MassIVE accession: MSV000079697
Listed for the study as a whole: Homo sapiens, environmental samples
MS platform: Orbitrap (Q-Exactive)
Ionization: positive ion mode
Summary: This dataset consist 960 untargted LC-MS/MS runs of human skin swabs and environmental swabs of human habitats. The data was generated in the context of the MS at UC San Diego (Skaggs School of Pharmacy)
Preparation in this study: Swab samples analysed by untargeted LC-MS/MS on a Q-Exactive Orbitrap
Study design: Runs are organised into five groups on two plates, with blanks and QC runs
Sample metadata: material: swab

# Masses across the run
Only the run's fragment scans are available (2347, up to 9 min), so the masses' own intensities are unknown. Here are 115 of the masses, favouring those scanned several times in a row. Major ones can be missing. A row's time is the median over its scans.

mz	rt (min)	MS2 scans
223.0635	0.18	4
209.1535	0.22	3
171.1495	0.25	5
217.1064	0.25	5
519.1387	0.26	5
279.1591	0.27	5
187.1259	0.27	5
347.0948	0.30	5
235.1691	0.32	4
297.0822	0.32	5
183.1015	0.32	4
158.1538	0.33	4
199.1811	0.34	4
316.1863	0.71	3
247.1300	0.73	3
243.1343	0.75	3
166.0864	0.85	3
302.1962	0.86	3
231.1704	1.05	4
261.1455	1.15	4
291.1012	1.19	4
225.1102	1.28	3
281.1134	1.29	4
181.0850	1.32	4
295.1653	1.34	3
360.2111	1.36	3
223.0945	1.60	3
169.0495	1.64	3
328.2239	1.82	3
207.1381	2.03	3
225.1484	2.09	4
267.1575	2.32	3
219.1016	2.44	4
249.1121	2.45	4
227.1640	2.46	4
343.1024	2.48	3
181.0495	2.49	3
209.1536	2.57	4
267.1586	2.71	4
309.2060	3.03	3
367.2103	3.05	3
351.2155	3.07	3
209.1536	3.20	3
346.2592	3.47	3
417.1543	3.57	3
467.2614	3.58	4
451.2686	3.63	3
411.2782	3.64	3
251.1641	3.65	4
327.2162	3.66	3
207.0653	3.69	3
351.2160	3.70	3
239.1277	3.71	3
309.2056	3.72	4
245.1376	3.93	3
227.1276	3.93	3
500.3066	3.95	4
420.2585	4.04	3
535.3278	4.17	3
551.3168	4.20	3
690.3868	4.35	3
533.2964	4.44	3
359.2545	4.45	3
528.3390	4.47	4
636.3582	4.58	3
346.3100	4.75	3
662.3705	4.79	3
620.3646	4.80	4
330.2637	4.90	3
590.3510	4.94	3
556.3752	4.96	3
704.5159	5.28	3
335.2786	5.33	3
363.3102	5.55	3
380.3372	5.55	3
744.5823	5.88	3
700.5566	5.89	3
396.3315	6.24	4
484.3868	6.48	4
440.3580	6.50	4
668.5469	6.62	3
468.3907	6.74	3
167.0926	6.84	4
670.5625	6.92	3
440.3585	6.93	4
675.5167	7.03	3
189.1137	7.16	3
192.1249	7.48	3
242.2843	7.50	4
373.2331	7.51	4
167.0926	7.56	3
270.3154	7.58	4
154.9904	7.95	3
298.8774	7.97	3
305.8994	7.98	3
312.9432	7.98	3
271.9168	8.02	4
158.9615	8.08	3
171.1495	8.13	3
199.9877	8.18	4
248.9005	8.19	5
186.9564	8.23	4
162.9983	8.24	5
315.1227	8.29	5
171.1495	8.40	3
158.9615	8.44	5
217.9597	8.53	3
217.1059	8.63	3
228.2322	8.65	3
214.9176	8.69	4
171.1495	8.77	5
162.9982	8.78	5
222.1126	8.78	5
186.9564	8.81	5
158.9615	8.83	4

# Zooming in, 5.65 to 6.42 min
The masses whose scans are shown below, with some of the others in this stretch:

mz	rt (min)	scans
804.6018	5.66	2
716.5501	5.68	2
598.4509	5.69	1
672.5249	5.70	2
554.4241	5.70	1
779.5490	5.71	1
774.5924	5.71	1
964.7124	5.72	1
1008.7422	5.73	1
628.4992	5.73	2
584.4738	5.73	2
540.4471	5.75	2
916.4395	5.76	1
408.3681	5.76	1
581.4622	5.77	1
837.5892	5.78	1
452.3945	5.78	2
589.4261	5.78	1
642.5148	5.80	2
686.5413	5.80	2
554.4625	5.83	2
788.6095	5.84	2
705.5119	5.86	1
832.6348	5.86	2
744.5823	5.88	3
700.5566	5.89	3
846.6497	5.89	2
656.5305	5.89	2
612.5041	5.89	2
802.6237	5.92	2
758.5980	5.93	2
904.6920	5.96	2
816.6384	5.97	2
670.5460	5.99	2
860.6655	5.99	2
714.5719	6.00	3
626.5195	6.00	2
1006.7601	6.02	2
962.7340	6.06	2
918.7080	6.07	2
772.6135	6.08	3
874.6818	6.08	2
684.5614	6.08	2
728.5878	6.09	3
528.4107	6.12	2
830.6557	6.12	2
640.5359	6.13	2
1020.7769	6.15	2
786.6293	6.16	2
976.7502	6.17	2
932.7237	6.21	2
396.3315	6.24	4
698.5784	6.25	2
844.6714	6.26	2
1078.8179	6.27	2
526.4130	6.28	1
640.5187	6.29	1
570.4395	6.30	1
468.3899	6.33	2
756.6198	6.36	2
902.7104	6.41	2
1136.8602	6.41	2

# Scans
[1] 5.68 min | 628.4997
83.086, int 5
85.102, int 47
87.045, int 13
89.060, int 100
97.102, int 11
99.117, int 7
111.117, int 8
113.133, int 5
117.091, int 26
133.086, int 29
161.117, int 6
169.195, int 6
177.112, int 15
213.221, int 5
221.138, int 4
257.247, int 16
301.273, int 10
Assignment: Tentatively CCCCCCCCCCCCCCOCCOCCOCCOCCOCCOCCOCCOCCOCCO or a related isomer (C32H66O10, [M+NH4]+). Confidence 0.52. Likely class: Organooxygen compounds.
Peaks: 301.273: C18H37O3+; 257.247: C16H33O2+; 221.138: C10H21O5+; 213.221: C14H29O+; 177.112: C8H17O4+; 169.195: C12H25+; 161.117: C8H17O3+; 133.086: C6H13O3+; 117.091: C6H13O2+; 113.133: C8H17+; 111.117: C8H15+; 99.117: C7H15+; 97.102: C7H13+; 89.060: C4H9O2+; 87.045: C4H7O2+; 85.102: C6H13+; 83.086: C6H11+

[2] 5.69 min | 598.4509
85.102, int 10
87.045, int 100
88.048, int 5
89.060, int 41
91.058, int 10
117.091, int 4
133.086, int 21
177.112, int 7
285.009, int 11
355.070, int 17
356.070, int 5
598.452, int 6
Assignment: Tentatively CCCCCCCCCCCCOCCOCCOCCOCCOCCOCCOCCOCCOC(C)=O or a related isomer (C30H60O10, [M+NH4]+). Confidence 0.51. Likely class: Carboxylic acids and derivatives.
Peaks: 598.452: C30H64NO10+ precursor; 177.112: C8H17O4+; 133.086: C6H13O3+; 117.091: C6H13O2+; 89.060: C4H9O2+; 87.045: C4H7O2+; 85.102: C6H13+

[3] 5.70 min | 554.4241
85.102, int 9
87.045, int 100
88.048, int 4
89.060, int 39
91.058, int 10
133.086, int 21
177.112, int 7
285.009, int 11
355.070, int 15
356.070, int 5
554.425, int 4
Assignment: C28H60NO9+; most likely C28H56O9 as [M+NH4]+. No structure assigned. Confidence 0.81.
Possible structures for C28H56O9 [M+NH4]+ (probability): 0.38 CCCCCCCCCCCCOCCOCCOCCOCCOCCOCCOCCOC(C)=O; 0.62 none of these
Peaks: 554.425: C28H60NO9+ precursor; 177.112: C8H17O4+; 133.086: C6H13O3+; 89.060: C4H9O2+; 87.045: C4H7O2+; 85.102: C6H13+

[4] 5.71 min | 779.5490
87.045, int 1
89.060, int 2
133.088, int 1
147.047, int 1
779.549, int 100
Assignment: Tentatively CCCCCCCCCCCCCOCCCCOCCOCCOCCOCCOCCOCCOCCOCCOCCOCCOCCO or a related isomer (C39H80O13, [M+Na]+). This ion alone may not settle the call. Confidence 0.51.
Peaks: 779.549: C39H80NaO13+ precursor; 89.060: C4H9O2+; 87.045: C4H7O2+

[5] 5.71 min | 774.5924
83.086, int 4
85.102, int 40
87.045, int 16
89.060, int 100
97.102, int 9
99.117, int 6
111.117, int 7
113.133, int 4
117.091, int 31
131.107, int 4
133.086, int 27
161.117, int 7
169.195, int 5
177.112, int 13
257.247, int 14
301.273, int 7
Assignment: Elutes with scan 4, and together they fit one molecule, C39H80O13, as [M+Na]+ there and [M+NH4]+ here. So this ion is probably C39H84NO13+.
Possible structures for C39H80O13 [M+NH4]+ (probability): 0.49 CCCCCCCCCCCCCCCOCCOCCOCCOCCOCCOCCOCCOCCOCCOCCOCCOCCO; 0.51 none of these
Peaks: 301.273: C18H37O3+; 257.247: C16H33O2+; 177.112: C8H17O4+; 169.195: C12H25+; 161.117: C8H17O3+; 133.086: C6H13O3+; 131.107: C7H15O2+; 117.091: C6H13O2+; 113.133: C8H17+; 111.117: C8H15+; 99.117: C7H15+; 97.102: C7H13+; 89.060: C4H9O2+; 87.045: C4H7O2+; 85.102: C6H13+; 83.086: C6H11+

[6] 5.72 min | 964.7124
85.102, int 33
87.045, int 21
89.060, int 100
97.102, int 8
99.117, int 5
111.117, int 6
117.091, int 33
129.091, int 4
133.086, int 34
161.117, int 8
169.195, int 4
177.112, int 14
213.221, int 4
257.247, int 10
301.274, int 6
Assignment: Tentatively CCCCCCCCCCCCCCCCOCCOCCOCCOCCOCCOCCOCCOCCOCCOCCOCCOCCOCCOCCOCCOCCO or a related isomer (C48H98O17, [M+NH4]+). Confidence 0.58. Likely class: Organooxygen compounds.
Peaks: 301.274: C18H37O3+; 257.247: C16H33O2+; 213.221: C14H29O+; 177.112: C8H17O4+; 169.195: C12H25+; 161.117: C8H17O3+; 133.086: C6H13O3+; 129.091: C7H13O2+; 117.091: C6H13O2+; 111.117: C8H15+; 99.117: C7H15+; 97.102: C7H13+; 89.060: C4H9O2+; 87.045: C4H7O2+; 85.102: C6H13+

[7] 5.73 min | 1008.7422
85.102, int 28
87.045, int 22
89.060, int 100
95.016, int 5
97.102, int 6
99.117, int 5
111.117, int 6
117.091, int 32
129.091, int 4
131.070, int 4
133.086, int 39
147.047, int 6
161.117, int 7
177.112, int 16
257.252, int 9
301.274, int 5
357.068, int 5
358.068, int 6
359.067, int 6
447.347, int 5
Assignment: Tentatively CCCCCCCCCCCCCCCCOCCOCCOCCOCCOCCOCCOCCOCCOCCOCCOCCOCCOCCOCCOCCOCCOCCO or a related isomer (C50H102O18, [M+NH4]+). Confidence 0.54.
Peaks: 447.347: C28H47O4+; 357.068: C11H17O13+; 301.274: C18H37O3+; 177.112: C8H17O4+; 161.117: C8H17O3+; 133.086: C6H13O3+; 131.070: C6H11O3+; 129.091: C7H13O2+; 117.091: C6H13O2+; 111.117: C8H15+; 99.117: C7H15+; 97.102: C7H13+; 89.060: C4H9O2+; 87.045: C4H7O2+; 85.102: C6H13+

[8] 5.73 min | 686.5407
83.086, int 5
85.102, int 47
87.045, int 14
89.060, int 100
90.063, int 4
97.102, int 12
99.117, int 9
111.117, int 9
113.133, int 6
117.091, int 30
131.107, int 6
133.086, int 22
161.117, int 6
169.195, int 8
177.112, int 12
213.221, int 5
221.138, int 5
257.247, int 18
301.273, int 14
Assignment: Tentatively CCCCCCCCCCCCCCCOCCOCCOCCOCCOCCOCCOCCOCCOCCOCCO or a related isomer (C35H72O11, [M+NH4]+). Confidence 0.52. Likely class: Organooxygen compounds.
Peaks: 301.273: C18H37O3+; 257.247: C16H33O2+; 221.138: C10H21O5+; 213.221: C14H29O+; 177.112: C8H17O4+; 169.195: C12H25+; 161.117: C8H17O3+; 133.086: C6H13O3+; 131.107: C7H15O2+; 117.091: C6H13O2+; 113.133: C8H17+; 111.117: C8H15+; 99.117: C7H15+; 97.102: C7H13+; 89.060: C4H9O2+; 87.045: C4H7O2+; 85.102: C6H13+; 83.086: C6H11+

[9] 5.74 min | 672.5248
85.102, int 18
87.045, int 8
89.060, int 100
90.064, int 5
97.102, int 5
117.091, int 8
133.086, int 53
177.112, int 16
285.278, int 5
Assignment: C34H74NO11+; most likely C34H70O11 as [M+NH4]+. No structure assigned. Confidence 0.98. Likely class: Organooxygen compounds.
Possible structures for C34H70O11 [M+NH4]+ (probability): 0.50 CCCCCCCCCCCCCCOCCOCCOCCOCCOCCOCCOCCOCCOCCOCCO; 0.50 none of these
Peaks: 285.278: C18H37O2+; 177.112: C8H17O4+; 133.086: C6H13O3+; 117.091: C6H13O2+; 97.102: C7H13+; 89.060: C4H9O2+; 87.045: C4H7O2+; 85.102: C6H13+

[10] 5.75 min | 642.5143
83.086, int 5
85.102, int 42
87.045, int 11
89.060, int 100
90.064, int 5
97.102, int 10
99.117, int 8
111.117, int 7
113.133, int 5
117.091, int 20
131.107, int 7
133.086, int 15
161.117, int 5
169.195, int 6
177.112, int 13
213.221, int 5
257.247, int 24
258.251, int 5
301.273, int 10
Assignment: C33H72NO10+; most likely C33H68O10 as [M+NH4]+. No structure assigned. Confidence 1.00. Likely class: Organooxygen compounds.
Possible structures for C33H68O10 [M+NH4]+ (probability): 0.17 CCCCCCCCCCCCOCCOCCOCCOCCOCCOCCOCCOCCOCCOC(C)C; 0.83 none of these
Peaks: 301.273: C18H37O3+; 257.247: C16H33O2+; 213.221: C14H29O+; 177.112: C8H17O4+; 169.195: C12H25+; 161.117: C8H17O3+; 133.086: C6H13O3+; 131.107: C7H15O2+; 117.091: C6H13O2+; 113.133: C8H17+; 111.117: C8H15+; 99.117: C7H15+; 97.102: C7H13+; 89.060: C4H9O2+; 87.045: C4H7O2+; 85.102: C6H13+; 83.086: C6H11+

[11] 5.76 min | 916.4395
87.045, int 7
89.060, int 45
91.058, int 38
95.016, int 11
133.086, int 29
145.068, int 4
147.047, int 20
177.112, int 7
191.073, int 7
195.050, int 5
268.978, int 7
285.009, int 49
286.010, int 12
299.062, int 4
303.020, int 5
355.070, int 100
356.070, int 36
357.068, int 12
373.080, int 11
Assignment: Low-mass fragments fit 133.086 C6H13O3+, 89.060 C4H9O2+, 87.045 C4H7O2+. Possible markers: 133.086 (polyethylene glycol unit), 89.060 (polyethylene glycol unit).

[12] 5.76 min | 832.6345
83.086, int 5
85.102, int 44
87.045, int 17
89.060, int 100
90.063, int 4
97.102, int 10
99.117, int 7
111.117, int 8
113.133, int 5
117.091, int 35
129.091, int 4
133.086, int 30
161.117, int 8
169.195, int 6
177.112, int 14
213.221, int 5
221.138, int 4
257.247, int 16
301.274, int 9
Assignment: Tentatively CCCCCCCCCCCCCCCCOCCOCCOCCOCCOCCOCCOCCOCCOCCOCCOCCOCCOCCO or a related isomer (C42H86O14, [M+NH4]+). Confidence 0.52. Likely class: Organooxygen compounds.
Peaks: 301.274: C18H37O3+; 257.247: C16H33O2+; 221.138: C10H21O5+; 213.221: C14H29O+; 177.112: C8H17O4+; 169.195: C12H25+; 161.117: C8H17O3+; 133.086: C6H13O3+; 129.091: C7H13O2+; 117.091: C6H13O2+; 113.133: C8H17+; 111.117: C8H15+; 99.117: C7H15+; 97.102: C7H13+; 89.060: C4H9O2+; 87.045: C4H7O2+; 85.102: C6H13+; 83.086: C6H11+

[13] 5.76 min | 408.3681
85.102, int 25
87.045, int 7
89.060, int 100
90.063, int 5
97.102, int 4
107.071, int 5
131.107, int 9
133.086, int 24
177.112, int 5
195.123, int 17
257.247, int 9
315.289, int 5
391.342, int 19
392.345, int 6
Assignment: C22H50NO5+; most likely C22H46O5 as [M+NH4]+. No structure assigned. Confidence 0.97. Likely class: Organooxygen compounds.
Possible structures for C22H46O5 [M+NH4]+ (probability): 0.05 CCCCCCCCCCCCOCCOCCOCC(C)OCC(C)O (in silico); 0.05 2-[2-[2-(2-tetradecoxyethoxy)ethoxy]ethoxy]ethanol, CCCCCCCCCCCCCCOCCOCCOCCOCCO; 0.90 none of these
Peaks: 391.342: C22H47O5+; 315.289: C19H39O3+; 195.123: C8H19O5+; 131.107: C7H15O2+; 107.071: C4H11O3+; 97.102: C7H13+; 87.045: C4H7O2+; 85.102: C6H13+

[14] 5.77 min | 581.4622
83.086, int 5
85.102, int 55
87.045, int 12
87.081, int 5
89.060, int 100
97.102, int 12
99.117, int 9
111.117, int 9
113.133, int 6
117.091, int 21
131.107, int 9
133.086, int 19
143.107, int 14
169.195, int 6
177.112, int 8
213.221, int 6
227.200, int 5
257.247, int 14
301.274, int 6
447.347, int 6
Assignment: C31H65O9+; most likely C31H64O9 as [M+H]+. No structure assigned. Confidence 0.77. Likely class: Organooxygen compounds.
Peaks: 301.274: C18H37O3+; 257.247: C16H33O2+; 227.200: C14H27O2+; 213.221: C14H29O+; 169.195: C12H25+; 143.107: C8H15O2+; 131.107: C7H15O2+; 117.091: C6H13O2+; 113.133: C8H17+; 111.117: C8H15+; 99.117: C7H15+; 97.102: C7H13+; 87.081: C5H11O+; 87.045: C4H7O2+; 85.102: C6H13+; 83.086: C6H11+

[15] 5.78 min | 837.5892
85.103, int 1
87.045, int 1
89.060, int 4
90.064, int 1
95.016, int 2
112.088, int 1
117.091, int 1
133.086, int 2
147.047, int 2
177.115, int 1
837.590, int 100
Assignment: Tentatively CCCCCCCCCCCCCCCCOCCOCCOCCOCCOCCOCCOCCOCCOCCOCCOCCOCCOCCO or a related isomer (C42H86O14, [M+Na]+). Confidence 0.51. Likely class: Organooxygen compounds. This ion alone may not settle the call.
Peaks: 837.590: C42H86NaO14+ precursor; 133.086: C6H13O3+; 117.091: C6H13O2+; 89.060: C4H9O2+

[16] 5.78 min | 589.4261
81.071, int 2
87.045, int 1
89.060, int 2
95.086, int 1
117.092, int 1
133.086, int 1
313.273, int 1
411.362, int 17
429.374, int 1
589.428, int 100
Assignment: Low-mass fragments fit 133.086 C6H13O3+, 95.086 C7H11+, 89.060 C4H9O2+, 87.045 C4H7O2+, 81.071 C6H9+. Possible markers: 89.060 (polyethylene glycol unit).

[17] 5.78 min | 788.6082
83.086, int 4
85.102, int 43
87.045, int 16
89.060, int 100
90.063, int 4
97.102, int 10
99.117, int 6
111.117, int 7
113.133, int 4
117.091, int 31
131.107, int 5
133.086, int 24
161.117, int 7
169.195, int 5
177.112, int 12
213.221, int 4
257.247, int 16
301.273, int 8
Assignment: Tentatively CCCCCCCCCCCCCCCCOCCOCCOCCOCCOCCOCCOCCOCCOCCOCCOCCOCCO or a related isomer (C40H82O13, [M+NH4]+). Confidence 0.52. Likely class: Organooxygen compounds.
Possible structures for C40H82O13 [M+NH4]+ (probability): 0.38 CCCCCCCCCCCCCCCCOCCOCCOCCOCCOCCOCCOCCOCCOCCOCCOCCOCCO; 0.05 CCCCCCCCC(CCCCCC)COCCOCCOCCOCCOCCOCCOCCOCCOCCOCCOCCOCCO; 0.04 CCCCCCCCCCCCC(CC)COCCOCCOCCOCCOCCOCCOCCOCCOCCOCCOCCOCCO; 0.53 none of these
Peaks: 301.273: C18H37O3+; 257.247: C16H33O2+; 213.221: C14H29O+; 177.112: C8H17O4+; 169.195: C12H25+; 161.117: C8H17O3+; 133.086: C6H13O3+; 131.107: C7H15O2+; 117.091: C6H13O2+; 113.133: C8H17+; 111.117: C8H15+; 99.117: C7H15+; 97.102: C7H13+; 89.060: C4H9O2+; 87.045: C4H7O2+; 85.102: C6H13+; 83.086: C6H11+

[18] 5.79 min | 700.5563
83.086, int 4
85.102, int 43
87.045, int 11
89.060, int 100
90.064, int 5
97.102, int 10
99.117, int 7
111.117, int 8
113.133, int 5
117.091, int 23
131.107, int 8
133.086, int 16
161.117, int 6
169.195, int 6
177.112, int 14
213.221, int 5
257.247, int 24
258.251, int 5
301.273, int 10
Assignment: C36H78NO11+; most likely C36H74O11 as [M+NH4]+. No structure assigned. Confidence 0.93. Likely class: Organooxygen compounds.
Possible structures for C36H74O11 [M+NH4]+ (probability): 0.50 CCCCCCCCCCCCCCCCOCCOCCOCCOCCOCCOCCOCCOCCOCCOCCO; 0.50 none of these
Peaks: 301.273: C18H37O3+; 257.247: C16H33O2+; 213.221: C14H29O+; 177.112: C8H17O4+; 169.195: C12H25+; 161.117: C8H17O3+; 133.086: C6H13O3+; 131.107: C7H15O2+; 117.091: C6H13O2+; 113.133: C8H17+; 111.117: C8H15+; 99.117: C7H15+; 97.102: C7H13+; 89.060: C4H9O2+; 87.045: C4H7O2+; 85.102: C6H13+; 83.086: C6H11+

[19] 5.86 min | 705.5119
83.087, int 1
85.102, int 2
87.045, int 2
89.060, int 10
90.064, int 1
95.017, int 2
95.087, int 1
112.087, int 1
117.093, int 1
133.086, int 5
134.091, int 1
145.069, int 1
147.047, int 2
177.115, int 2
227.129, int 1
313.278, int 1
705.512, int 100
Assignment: Elutes with scan 18, and the two masses fit one molecule, C36H74O11, as [M+NH4]+ there and [M+Na]+ here. The ion is then C36H74NaO11+.
Peaks: 705.512: C36H74NaO11+ precursor; 133.086: C6H13O3+; 89.060: C4H9O2+; 87.045: C4H7O2+; 85.102: C6H13+

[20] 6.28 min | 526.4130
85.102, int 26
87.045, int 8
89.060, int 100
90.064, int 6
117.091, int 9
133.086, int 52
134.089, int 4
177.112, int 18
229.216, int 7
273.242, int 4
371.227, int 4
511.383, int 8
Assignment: Low-mass fragments fit 133.086 C6H13O3+, 117.091 C6H13O2+, 89.060 C4H9O2+, 87.045 C4H7O2+, 85.102 C6H13+. Possible markers: 133.086 (polyethylene glycol unit), 89.060 (polyethylene glycol unit).

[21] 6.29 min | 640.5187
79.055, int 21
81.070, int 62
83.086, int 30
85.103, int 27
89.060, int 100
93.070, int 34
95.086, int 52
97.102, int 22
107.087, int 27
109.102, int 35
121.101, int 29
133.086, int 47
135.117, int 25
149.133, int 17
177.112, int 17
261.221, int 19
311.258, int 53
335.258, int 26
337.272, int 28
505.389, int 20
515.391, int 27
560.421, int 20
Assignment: Low-mass fragments fit 149.133 C11H17+, 135.117 C10H15+, 133.086 C6H13O3+, 121.101 C9H13+, 109.102 C8H13+, 97.102 C7H13+, 95.086 C7H11+, 93.070 C7H9+, 89.060 C4H9O2+, 83.086 C6H11+, 81.070 C6H9+, 79.055 C6H7+. Possible markers: 133.086 (polyethylene glycol unit), 89.060 (polyethylene glycol unit).

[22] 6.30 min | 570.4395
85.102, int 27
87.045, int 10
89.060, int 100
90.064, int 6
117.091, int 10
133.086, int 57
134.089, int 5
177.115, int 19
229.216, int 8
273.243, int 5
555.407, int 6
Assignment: Low-mass fragments fit 133.086 C6H13O3+, 117.091 C6H13O2+, 89.060 C4H9O2+, 87.045 C4H7O2+, 85.102 C6H13+. Possible markers: 133.086 (polyethylene glycol unit), 89.060 (polyethylene glycol unit).

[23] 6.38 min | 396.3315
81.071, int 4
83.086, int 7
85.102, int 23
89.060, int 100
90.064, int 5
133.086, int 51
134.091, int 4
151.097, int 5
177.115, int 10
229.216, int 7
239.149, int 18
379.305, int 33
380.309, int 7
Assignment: Tentatively 2-[2-[2-[2-(2-decoxyethoxy)ethoxy]ethoxy]ethoxy]ethanol, CCCCCCCCCCOCCOCCOCCOCCOCCO or a related isomer (C20H42O6, [M+NH4]+). Confidence 0.52. Likely class: Organooxygen compounds.
Possible structures for C20H42O6 [M+NH4]+ (probability): 0.32 2-[2-[2-[2-(2-decoxyethoxy)ethoxy]ethoxy]ethoxy]ethanol, CCCCCCCCCCOCCOCCOCCOCCOCCO; 0.06 CCCCC(C)CCCCOCCOCCOCCOCCOCCO; 0.05 CCCCCCC(C)CCOCCOCCOCCOCCOCCO; 0.04 CC(C)CCCCCCCOCCOCCOCCOCCOCCO; 0.04 CCCCCC(C)CCCOCCOCCOCCOCCOCCO; 0.49 none of these
Peaks: 379.305: C20H43O6+; 239.149: C10H23O6+; 151.097: C6H15O4+; 133.086: C6H13O3+; 89.060: C4H9O2+; 85.102: C6H13+; 83.086: C6H11+

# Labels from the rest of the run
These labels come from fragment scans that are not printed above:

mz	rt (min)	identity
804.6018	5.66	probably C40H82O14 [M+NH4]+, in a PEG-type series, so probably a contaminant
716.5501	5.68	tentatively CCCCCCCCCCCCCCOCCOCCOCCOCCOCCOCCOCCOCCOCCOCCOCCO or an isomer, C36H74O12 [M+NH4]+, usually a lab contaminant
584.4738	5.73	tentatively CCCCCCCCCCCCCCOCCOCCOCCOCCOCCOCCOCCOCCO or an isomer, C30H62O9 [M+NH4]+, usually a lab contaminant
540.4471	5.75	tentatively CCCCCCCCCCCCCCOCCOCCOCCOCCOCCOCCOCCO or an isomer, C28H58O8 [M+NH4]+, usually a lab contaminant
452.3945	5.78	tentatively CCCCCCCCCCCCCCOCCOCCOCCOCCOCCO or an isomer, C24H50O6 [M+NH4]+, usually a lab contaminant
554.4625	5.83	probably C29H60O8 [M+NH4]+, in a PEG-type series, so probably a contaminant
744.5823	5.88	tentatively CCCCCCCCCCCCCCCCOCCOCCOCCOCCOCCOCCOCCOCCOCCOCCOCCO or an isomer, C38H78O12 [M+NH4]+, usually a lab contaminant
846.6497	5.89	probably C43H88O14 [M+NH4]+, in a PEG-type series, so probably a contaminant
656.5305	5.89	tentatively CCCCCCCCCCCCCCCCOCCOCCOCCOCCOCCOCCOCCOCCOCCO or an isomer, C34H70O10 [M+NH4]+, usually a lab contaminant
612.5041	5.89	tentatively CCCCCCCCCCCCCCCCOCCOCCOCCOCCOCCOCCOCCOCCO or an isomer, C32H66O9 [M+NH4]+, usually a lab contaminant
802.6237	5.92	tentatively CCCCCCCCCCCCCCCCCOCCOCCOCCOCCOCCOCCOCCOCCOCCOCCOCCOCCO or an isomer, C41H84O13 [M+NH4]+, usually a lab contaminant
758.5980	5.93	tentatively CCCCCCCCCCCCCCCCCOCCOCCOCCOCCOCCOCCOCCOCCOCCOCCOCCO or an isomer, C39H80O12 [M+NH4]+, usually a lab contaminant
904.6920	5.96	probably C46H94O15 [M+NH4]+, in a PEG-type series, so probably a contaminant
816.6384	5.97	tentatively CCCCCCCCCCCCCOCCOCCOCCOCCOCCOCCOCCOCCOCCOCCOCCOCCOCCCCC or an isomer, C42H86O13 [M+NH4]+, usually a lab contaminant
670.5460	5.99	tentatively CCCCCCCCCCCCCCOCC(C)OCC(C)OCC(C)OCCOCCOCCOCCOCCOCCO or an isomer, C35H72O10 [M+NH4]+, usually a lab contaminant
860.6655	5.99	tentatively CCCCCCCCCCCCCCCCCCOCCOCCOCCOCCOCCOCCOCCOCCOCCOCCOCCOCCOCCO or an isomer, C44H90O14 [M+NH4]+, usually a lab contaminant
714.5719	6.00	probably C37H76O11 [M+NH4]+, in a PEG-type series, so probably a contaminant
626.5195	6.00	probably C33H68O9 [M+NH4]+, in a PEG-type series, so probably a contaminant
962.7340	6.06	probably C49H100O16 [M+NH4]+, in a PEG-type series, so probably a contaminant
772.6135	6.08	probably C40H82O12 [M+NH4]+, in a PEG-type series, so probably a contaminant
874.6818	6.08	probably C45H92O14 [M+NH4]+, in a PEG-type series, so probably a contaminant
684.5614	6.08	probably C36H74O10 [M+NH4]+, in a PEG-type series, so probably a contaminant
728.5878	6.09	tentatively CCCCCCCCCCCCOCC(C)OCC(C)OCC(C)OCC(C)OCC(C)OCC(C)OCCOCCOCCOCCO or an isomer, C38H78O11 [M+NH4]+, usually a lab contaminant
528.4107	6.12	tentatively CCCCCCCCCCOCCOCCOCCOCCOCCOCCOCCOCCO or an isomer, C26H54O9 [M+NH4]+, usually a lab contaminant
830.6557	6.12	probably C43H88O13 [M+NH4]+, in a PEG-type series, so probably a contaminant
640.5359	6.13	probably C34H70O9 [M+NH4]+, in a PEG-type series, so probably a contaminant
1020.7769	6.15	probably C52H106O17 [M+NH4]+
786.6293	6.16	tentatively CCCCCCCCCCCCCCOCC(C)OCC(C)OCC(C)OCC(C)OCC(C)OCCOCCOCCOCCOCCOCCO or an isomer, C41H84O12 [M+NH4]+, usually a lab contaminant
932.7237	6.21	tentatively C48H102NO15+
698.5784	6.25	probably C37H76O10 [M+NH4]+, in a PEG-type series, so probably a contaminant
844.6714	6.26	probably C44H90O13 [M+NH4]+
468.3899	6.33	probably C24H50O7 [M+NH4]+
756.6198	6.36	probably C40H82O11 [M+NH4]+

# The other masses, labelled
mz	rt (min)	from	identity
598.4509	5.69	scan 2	tentatively CCCCCCCCCCCCOCCOCCOCCOCCOCCOCCOCCOCCOC(C)=O or an isomer, C30H60O10 [M+NH4]+, usually a lab contaminant
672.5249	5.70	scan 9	probably C34H70O11 [M+NH4]+, in a PEG-type series, so probably a contaminant
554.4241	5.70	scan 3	probably C28H56O9 [M+NH4]+
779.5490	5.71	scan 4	tentatively CCCCCCCCCCCCCOCCCCOCCOCCOCCOCCOCCOCCOCCOCCOCCOCCOCCO or an isomer, C39H80O13 [M+Na]+, usually a lab contaminant
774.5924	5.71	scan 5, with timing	probably [M+NH4]+ of the molecule that gives 779.5490 (C39H80O13), usually a lab contaminant
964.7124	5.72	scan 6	tentatively CCCCCCCCCCCCCCCCOCCOCCOCCOCCOCCOCCOCCOCCOCCOCCOCCOCCOCCOCCOCCOCCO or an isomer, C48H98O17 [M+NH4]+, usually a lab contaminant
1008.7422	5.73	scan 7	tentatively CCCCCCCCCCCCCCCCOCCOCCOCCOCCOCCOCCOCCOCCOCCOCCOCCOCCOCCOCCOCCOCCOCCO or an isomer, C50H102O18 [M+NH4]+, usually a lab contaminant
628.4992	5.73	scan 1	tentatively CCCCCCCCCCCCCCOCCOCCOCCOCCOCCOCCOCCOCCOCCO or an isomer, C32H66O10 [M+NH4]+, usually a lab contaminant
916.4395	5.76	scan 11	no label
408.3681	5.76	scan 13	probably C22H46O5 [M+NH4]+, in a PEG-type series, so probably a contaminant
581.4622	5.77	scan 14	probably C31H64O9 [M+H]+
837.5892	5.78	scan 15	tentatively CCCCCCCCCCCCCCCCOCCOCCOCCOCCOCCOCCOCCOCCOCCOCCOCCOCCOCCO or an isomer, C42H86O14 [M+Na]+, usually a lab contaminant
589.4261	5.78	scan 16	no label
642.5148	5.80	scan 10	probably C33H68O10 [M+NH4]+, in a PEG-type series, so probably a contaminant
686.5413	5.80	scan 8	tentatively CCCCCCCCCCCCCCCOCCOCCOCCOCCOCCOCCOCCOCCOCCOCCO or an isomer, C35H72O11 [M+NH4]+, usually a lab contaminant
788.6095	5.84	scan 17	tentatively CCCCCCCCCCCCCCCCOCCOCCOCCOCCOCCOCCOCCOCCOCCOCCOCCOCCO or an isomer, C40H82O13 [M+NH4]+, usually a lab contaminant
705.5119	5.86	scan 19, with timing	probably [M+Na]+ of the molecule that gives 700.5566 (C36H74O11), in a PEG-type series, so probably a contaminant
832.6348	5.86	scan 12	tentatively CCCCCCCCCCCCCCCCOCCOCCOCCOCCOCCOCCOCCOCCOCCOCCOCCOCCOCCO or an isomer, C42H86O14 [M+NH4]+, usually a lab contaminant
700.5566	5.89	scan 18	probably C36H74O11 [M+NH4]+, in a PEG-type series, so probably a contaminant
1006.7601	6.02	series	likely an ethoxylated polymer, in a series with steps of C2H4O
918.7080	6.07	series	likely an ethoxylated polymer, in a series with steps of C2H4O
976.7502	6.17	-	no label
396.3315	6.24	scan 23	tentatively 2-[2-[2-[2-(2-decoxyethoxy)ethoxy]ethoxy]ethoxy]ethanol or an isomer, C20H42O6 [M+NH4]+, usually a lab contaminant
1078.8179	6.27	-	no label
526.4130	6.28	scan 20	no label
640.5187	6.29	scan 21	no label
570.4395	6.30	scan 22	no label
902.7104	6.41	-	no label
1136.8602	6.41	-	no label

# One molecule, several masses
- At 5.71 min, 2 masses probably come from one molecule, tentatively CCCCCCCCCCCCCOCCCCOCCOCCOCCOCCOCCOCCOCCOCCOCCOCCOCCO or an isomer (C39H80O13), usually a lab contaminant: 779.5490 [M+Na]+ and 774.5924 [M+NH4]+.
- At 5.89 min, 2 masses probably come from one molecule, C36H74O11, in a PEG-type series, so probably a contaminant: 700.5566 [M+NH4]+ and 705.5119 [M+Na]+.